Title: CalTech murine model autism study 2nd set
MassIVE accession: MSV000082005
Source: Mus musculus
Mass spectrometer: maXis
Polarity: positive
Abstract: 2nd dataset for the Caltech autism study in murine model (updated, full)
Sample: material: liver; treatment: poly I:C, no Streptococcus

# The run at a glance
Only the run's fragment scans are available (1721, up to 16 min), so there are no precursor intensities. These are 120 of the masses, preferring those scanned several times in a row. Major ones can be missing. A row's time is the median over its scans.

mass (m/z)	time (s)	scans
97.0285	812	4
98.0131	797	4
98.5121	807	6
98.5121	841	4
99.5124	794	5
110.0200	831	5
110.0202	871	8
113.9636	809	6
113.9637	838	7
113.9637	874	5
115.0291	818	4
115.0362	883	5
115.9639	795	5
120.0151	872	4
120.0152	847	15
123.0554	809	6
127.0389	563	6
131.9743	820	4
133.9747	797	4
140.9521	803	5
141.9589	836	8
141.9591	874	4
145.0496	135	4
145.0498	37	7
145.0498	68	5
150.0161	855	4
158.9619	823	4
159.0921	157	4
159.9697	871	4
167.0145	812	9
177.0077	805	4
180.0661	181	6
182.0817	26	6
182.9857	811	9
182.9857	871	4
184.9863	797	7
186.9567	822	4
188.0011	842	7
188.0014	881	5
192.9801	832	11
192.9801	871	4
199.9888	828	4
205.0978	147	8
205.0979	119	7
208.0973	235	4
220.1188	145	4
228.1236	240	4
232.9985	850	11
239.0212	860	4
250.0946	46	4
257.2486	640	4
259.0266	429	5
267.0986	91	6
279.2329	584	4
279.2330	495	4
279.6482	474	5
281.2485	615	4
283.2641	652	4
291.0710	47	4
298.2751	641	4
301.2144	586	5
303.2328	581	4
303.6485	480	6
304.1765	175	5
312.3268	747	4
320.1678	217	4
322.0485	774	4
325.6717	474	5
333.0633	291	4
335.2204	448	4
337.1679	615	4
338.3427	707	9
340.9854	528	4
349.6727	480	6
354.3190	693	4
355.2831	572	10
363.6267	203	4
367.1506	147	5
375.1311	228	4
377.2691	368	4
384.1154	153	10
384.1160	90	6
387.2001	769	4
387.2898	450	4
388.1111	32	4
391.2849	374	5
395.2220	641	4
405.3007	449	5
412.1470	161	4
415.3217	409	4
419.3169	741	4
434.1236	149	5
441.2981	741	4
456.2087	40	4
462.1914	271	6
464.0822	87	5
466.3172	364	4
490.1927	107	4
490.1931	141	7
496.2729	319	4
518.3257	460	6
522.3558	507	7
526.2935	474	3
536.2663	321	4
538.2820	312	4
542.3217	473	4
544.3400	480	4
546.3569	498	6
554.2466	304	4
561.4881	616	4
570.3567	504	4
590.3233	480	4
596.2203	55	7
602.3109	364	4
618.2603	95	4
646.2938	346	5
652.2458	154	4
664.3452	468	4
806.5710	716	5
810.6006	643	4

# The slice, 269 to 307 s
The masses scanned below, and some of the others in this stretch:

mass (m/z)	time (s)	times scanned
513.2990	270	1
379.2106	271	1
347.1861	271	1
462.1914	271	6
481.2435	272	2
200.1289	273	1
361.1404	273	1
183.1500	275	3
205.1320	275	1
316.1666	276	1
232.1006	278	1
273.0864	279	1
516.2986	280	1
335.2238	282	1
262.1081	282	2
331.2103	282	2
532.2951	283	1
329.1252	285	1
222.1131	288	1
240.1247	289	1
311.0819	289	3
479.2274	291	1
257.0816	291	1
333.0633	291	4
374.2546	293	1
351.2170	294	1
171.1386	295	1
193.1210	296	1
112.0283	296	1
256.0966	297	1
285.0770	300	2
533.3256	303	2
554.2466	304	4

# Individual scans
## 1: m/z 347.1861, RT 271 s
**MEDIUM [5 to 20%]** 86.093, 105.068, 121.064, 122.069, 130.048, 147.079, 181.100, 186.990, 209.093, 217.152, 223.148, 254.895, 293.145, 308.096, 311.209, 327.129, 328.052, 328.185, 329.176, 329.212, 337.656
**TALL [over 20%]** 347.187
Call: Ion C20H27O5+, likely [M+H]+ of C20H26O5; structure open.

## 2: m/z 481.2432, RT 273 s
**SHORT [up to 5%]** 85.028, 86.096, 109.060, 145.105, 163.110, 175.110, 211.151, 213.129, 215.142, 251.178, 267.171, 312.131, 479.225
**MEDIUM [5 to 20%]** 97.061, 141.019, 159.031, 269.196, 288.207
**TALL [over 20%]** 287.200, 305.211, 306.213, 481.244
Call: Ion C25H37O9+, likely [M+H]+ of C25H36O9; structure open. Estimated probability 0.94. Likely class: Steroids and steroid derivatives.
Peak formulas, by exact mass:
  481.244 = precursor
  305.211 = C19H29O3+
  287.200 = C19H27O2+
  251.178 = C19H23+
  141.019 = C6H5O4+

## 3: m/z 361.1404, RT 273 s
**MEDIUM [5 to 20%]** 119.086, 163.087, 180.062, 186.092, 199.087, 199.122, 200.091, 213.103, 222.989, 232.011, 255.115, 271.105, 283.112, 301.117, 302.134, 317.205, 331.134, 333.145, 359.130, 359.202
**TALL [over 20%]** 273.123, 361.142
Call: Neutral losses: CO to 333.145, C6H10O5 to 199.087. Small ions: 119.086 C9H11+. Tentative formulas, best first: C18H21N2O6+, score 0.37. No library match.

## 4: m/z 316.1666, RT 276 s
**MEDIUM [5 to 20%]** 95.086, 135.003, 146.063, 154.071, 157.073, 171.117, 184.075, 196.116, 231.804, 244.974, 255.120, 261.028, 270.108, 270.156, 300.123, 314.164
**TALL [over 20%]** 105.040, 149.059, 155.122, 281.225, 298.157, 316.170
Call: Neutral losses: H2O to 298.157. Small ions: 171.117 C13H15+, 95.086 C7H11+. No formula scored well. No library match.

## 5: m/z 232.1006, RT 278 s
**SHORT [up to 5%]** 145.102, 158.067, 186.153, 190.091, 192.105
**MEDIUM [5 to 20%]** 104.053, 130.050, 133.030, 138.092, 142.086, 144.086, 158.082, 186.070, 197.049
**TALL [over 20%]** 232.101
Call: Ion formula probably C10H18NO3S+. This scan alone may not settle the call. Estimated probability 0.72.
Peak formulas, by exact mass:
  232.101 = precursor
  190.091 = C8H16NO2S+ (C2H2O lost)
  158.082 = C7H12NO3+ (C3H6S lost)
  142.086 = C7H12NO2+ (C3H6OS lost)
  138.092 = C8H12NO+ (C2H6O2S lost)
  130.050 = C5H8NO3+
  104.053 = C4H10NS+

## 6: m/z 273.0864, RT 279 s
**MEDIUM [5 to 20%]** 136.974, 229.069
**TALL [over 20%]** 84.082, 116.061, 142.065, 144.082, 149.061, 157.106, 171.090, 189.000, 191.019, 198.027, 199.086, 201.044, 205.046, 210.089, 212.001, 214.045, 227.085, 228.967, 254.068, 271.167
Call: Neutral losses: C2H2O3 to 199.086. Small ions: 144.082 C10H10N+, 142.065 C10H8N+, 84.082 C5H10N+. Possible markers: 84.082 (lysine or pipecolate immonium). No formula scored well. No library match.

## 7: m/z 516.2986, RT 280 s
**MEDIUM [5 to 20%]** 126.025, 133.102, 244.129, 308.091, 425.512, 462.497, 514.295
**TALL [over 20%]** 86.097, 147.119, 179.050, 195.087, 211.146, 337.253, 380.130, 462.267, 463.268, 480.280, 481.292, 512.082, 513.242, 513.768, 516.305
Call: Composition C26H46NO7S+; not identified further.

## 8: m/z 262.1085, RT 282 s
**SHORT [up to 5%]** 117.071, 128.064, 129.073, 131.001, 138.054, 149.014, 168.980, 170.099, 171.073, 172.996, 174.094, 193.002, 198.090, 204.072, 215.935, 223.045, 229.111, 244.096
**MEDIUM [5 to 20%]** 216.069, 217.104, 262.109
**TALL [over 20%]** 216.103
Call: Ion formula probably C14H16NO4+. This scan alone may not settle the call. Estimated probability 0.76.
Peak formulas, by exact mass:
  262.109 = precursor
  216.103 = C13H14NO2+ (CH2O2 lost)

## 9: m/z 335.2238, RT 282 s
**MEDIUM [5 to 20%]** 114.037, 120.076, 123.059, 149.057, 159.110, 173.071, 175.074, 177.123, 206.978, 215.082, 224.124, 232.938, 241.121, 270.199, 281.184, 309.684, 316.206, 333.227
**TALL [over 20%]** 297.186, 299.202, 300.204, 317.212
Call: Ion C20H31O4+, likely [M+H]+ of C20H30O4; structure open. Some main peaks are unassigned, so the spectrum may be mixed.

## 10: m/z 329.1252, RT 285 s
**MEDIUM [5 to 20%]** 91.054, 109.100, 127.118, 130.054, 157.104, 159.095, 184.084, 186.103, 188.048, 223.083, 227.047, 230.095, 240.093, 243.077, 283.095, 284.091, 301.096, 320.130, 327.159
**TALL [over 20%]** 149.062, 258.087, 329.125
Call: Neutral losses: C6H12O6 to 149.062. No formula scored well. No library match.

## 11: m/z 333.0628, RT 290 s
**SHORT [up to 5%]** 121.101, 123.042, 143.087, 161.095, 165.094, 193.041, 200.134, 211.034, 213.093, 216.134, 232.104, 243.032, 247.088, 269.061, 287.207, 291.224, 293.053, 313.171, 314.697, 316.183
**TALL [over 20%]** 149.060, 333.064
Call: Likely Sulfadimethoxine, COc1cc(NS(=O)(=O)c2ccc(N)cc2)nc(OC)n1 (C12H14N4O4S, [M+Na]+). Estimated probability 0.74. Likely class: Benzene and substituted derivatives. Another ion of the same compound would help confirm this.
Peak formulas, by exact mass:
  333.064 = precursor
  269.061 = C11H13N2O4S+ (CHN2Na lost)
  243.032 = C9H8N4NaOS+ (C3H6O3 lost)
  211.034 = C9H6N3NaO2+•
  149.060 = C9H9O2+
  123.042 = C5H8NaO2+
  121.101 = C9H13+

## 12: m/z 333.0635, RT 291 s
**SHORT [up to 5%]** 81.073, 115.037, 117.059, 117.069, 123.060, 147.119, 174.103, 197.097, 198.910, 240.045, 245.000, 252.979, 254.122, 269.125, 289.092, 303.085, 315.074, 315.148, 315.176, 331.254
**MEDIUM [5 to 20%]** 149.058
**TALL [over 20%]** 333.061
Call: Likely Sulfadimethoxine, COc1cc(NS(=O)(=O)c2ccc(N)cc2)nc(OC)n1 (C12H14N4O4S, [M+Na]+). Estimated probability 0.74. Likely class: Benzene and substituted derivatives. Another ion of the same compound would help confirm this.
Peak formulas, by exact mass:
  333.061 = precursor
  289.092 = C11H14N4NaO4+ (CS lost)
  245.000 = C9H6N2NaO3S+ (C3H8N2O lost)
  240.045 = C9H10N3O3S+ (C3H4NNaO lost)
  174.103 = C10H12N3+
  149.058 = C7H10NaO2+
  117.059 = C8H7N+•
  115.037 = C3H8NaO3+

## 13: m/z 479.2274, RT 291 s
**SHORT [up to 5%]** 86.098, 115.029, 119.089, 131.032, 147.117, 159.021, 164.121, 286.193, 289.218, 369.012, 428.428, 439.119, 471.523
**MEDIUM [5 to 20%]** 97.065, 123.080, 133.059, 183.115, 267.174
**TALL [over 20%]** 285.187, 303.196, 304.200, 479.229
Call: Ion C25H35O9+, likely [M+H]+ of C25H34O9; structure open. Estimated probability 0.80.
Peak formulas, by exact mass:
  479.229 = precursor
  303.196 = C19H27O3+
  285.187 = C19H25O2+
  267.174 = C19H23O+
  147.117 = C11H15+
  123.080 = C8H11O+
  97.065 = C6H9O+
Structure candidates for C25H34O9 [M+H]+, most likely first:
  4-Hadg, CC12CCC3C(CCC4=C(OC5OC(C(=O)O)C(O)C(O)C5O)C(=O)CCC43C)C1CCC2=O 0.21
  other 0.79

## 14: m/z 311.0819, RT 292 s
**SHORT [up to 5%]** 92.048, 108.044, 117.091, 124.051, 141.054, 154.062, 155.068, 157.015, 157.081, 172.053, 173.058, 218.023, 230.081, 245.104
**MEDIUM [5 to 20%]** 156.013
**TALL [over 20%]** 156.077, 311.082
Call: Comes out with scan 11, and together they fit one molecule, C12H14N4O4S, as [M+Na]+ there and [M+H]+ here. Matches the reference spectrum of Sulfadimethoxine. Formula C12H14N4O4S, ion [M+H]+, structure COc1cc(NS(=O)(=O)c2ccc(N)cc2)nc(OC)n1. The isomer Sulfadoxine (COc1ncnc(NS(=O)(=O)c2ccc(N)cc2)c1OC) fits about as well.
Peak formulas, by exact mass:
  311.082 = precursor
  245.104 = C12H13N4O2+ (H2O2S lost)
  218.023 = C6H8N3O4S+ (C6H7N lost)
  156.077 = C6H10N3O2+
  156.013 = C6H6NO2S+
  154.062 = C6H8N3O2+
  108.044 = C6H6NO+

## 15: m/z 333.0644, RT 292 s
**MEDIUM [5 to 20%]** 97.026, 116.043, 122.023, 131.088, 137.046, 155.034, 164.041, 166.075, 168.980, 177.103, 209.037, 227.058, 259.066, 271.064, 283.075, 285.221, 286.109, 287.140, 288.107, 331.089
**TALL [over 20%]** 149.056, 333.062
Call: Likely Sulfadimethoxine, COc1cc(NS(=O)(=O)c2ccc(N)cc2)nc(OC)n1 (C12H14N4O4S, [M+Na]+). Estimated probability 0.73. Likely class: Benzene and substituted derivatives. Another ion of the same compound would help confirm this.
Peak formulas, by exact mass:
  333.062 = precursor
  271.064 = C11H12N4NaOS+ (CH2O3 lost)
  259.066 = C12H11N4OS+
  177.103 = C10H13N2O+
  164.041 = C8H8N2S+•
  149.056 = C4H9N2O4+
  137.046 = C5H5N4O+
  122.023 = C6H4NO2+
  97.026 = C3H6NaO2+

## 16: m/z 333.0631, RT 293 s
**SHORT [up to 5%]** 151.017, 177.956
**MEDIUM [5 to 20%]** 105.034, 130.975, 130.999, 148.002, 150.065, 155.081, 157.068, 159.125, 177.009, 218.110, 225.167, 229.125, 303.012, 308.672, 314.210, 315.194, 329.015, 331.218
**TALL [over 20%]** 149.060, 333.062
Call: [M+Na]+ of C12H14N4O4S; a weak lead is Sulfadimethoxine, COc1cc(NS(=O)(=O)c2ccc(N)cc2)nc(OC)n1 or something close to it. Another ion of the same compound would help confirm this. Estimated probability 0.57.
Peak formulas, by exact mass:
  333.062 = precursor
  157.068 = C8H13OS+
  155.081 = C7H11N2O2+
  149.060 = C9H9O2+
  105.034 = C7H5O+

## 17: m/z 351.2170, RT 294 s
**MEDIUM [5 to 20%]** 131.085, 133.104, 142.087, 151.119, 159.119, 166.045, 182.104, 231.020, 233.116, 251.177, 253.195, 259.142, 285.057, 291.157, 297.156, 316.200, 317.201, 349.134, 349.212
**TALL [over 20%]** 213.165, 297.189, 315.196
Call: Ion C20H31O5+, likely [M+H]+ of C20H30O5; structure open. Estimated probability 0.81.
Peak formulas, by exact mass:
  315.196 = C20H27O3+ (2 H2O lost)
  253.195 = C19H25+
  233.116 = C14H17O3+
  213.165 = C16H21+
  131.085 = C10H11+

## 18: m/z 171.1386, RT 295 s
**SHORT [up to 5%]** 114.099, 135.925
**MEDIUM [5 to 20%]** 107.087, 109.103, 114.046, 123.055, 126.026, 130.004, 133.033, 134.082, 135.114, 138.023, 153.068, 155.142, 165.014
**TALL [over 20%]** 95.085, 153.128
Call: Ion C10H19O2+, likely [M+H]+ of C10H18O2; structure open. Estimated probability 0.94.
Peak formulas, by exact mass:
  153.128 = C10H17O+ (H2O lost)
  107.087 = C8H11+
  95.085 = C7H11+ (C3H8O2 lost)
Structure candidates for C10H18O2 [M+H]+, most likely first:
  delta-Decalactone, CCCCCC1CCCC(=O)O1 0.12
  7-butan-2-yloxepan-2-one, CCC(C)C1CCCCC(=O)O1 0.05
  2-exo-hydroxy-1,8-cineole, CC1(C)OC2(C)CCC1CC2O 0.04
  other 0.79

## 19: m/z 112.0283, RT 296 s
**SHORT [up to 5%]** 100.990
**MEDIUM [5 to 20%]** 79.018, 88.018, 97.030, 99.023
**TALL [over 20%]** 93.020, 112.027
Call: No formula scored well. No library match.

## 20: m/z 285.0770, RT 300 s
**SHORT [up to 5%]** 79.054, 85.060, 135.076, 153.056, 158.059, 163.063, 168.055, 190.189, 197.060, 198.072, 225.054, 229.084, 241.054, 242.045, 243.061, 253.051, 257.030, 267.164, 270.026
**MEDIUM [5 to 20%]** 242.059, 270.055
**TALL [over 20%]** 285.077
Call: Ion C16H13O5+, likely [M+H]+ of C16H12O5; structure open.

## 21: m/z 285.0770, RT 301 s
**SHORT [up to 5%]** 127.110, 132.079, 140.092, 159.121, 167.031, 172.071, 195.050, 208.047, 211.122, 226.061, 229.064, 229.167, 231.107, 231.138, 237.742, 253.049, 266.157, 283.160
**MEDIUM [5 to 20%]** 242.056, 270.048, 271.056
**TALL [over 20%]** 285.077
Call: Ion C16H13O5+, likely [M+H]+ of C16H12O5; structure open.

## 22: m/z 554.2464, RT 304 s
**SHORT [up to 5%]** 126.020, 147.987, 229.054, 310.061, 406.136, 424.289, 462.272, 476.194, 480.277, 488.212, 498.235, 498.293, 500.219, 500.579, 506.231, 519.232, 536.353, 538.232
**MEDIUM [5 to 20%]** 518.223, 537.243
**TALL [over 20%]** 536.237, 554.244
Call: Neutral losses: H2O to 536.237, 2 H2O to 518.223. No formula scored well. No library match.

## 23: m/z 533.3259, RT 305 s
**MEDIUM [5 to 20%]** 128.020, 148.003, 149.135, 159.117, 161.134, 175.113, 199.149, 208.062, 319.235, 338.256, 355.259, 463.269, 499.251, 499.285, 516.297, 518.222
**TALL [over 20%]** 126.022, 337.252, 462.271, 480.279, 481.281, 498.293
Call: [M+NH4]+ of C26H45NO7S; a weak lead is taurohyocholic acid, CC(CCC(=O)NCCS(=O)(=O)O)C1CCC2C3C(O)C(O)C4CC(O)CCC4(C)C3CCC12C or something close to it. Estimated probability 0.56. Likely class: Steroids and steroid derivatives.
Peak formulas, by exact mass:
  516.297 = C26H46NO7S+ (NH3 lost)
  499.285 = C25H43N2O6S+
  498.293 = C26H44NO6S+ (H2O + NH3 lost)
  480.279 = C26H42NO5S+ (2 H2O + NH3 lost)
  462.271 = C26H40NO4S+
  355.259 = C19H35N2O4+
  208.062 = C10H10NO4+
  199.149 = C15H19+
  175.113 = C12H15O+
  161.134 = C12H17+
  159.117 = C12H15+
  128.020 = CH6NO6+
  126.022 = C2H8NO3S+
Structure candidates for C26H45NO7S [M+NH4]+, most likely first:
  taurohyocholic acid, CC(CCC(=O)NCCS(=O)(=O)O)C1CCC2C3C(O)C(O)C4CC(O)CCC4(C)C3CCC12C 0.12
  other 0.88

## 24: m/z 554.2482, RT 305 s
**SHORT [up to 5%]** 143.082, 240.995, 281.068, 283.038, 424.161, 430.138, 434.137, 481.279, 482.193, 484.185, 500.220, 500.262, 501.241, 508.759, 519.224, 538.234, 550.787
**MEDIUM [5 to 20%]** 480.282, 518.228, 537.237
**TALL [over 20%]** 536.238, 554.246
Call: Neutral losses: H2O to 536.238, 2 H2O to 518.228. No formula scored well. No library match.

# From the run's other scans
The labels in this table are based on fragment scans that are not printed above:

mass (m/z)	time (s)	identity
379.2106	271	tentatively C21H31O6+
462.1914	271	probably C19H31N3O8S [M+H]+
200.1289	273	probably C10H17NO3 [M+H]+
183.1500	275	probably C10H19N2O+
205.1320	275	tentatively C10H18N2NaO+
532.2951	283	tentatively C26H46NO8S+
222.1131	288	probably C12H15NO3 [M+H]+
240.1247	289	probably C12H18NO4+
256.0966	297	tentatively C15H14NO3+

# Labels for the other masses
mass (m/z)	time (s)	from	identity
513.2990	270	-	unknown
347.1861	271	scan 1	probably C20H26O5 [M+H]+
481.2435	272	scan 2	probably C25H36O9 [M+H]+
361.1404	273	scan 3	unknown
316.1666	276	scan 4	unknown
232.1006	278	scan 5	tentatively C10H18NO3S+
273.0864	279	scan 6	unknown
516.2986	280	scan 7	probably C26H46NO7S+
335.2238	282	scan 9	probably C20H30O4 [M+H]+ (the spectrum may be mixed)
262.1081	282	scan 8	tentatively C14H16NO4+
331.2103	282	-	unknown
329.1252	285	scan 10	unknown
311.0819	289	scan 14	putatively Sulfadimethoxine or an isomer, C12H14N4O4S [M+H]+, often an added standard
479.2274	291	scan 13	probably C25H34O9 [M+H]+
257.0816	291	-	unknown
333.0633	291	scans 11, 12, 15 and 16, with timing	probably [M+Na]+ of the molecule that gives 311.0819 (putatively Sulfadimethoxine or an isomer), often an added standard
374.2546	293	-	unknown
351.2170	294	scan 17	probably C20H30O5 [M+H]+
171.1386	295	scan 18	probably C10H18O2 [M+H]+
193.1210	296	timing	probably [M+Na]+ of the molecule that gives 171.1386 (C10H18O2)
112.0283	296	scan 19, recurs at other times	unknown (perhaps background, or a peak's tail)
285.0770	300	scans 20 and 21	probably C16H12O5 [M+H]+
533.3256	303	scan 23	tentatively taurohyocholic acid or an isomer, C26H45NO7S [M+NH4]+
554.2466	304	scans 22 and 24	unknown

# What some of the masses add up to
- At 289 s, 2 masses probably come from one molecule, putatively Sulfadimethoxine or an isomer (C12H14N4O4S), often an added standard: 311.0819 [M+H]+ and 333.0633 [M+Na]+.
- At 295 s, 2 masses probably come from one molecule, C10H18O2: 171.1386 [M+H]+ and 193.1210 [M+Na]+.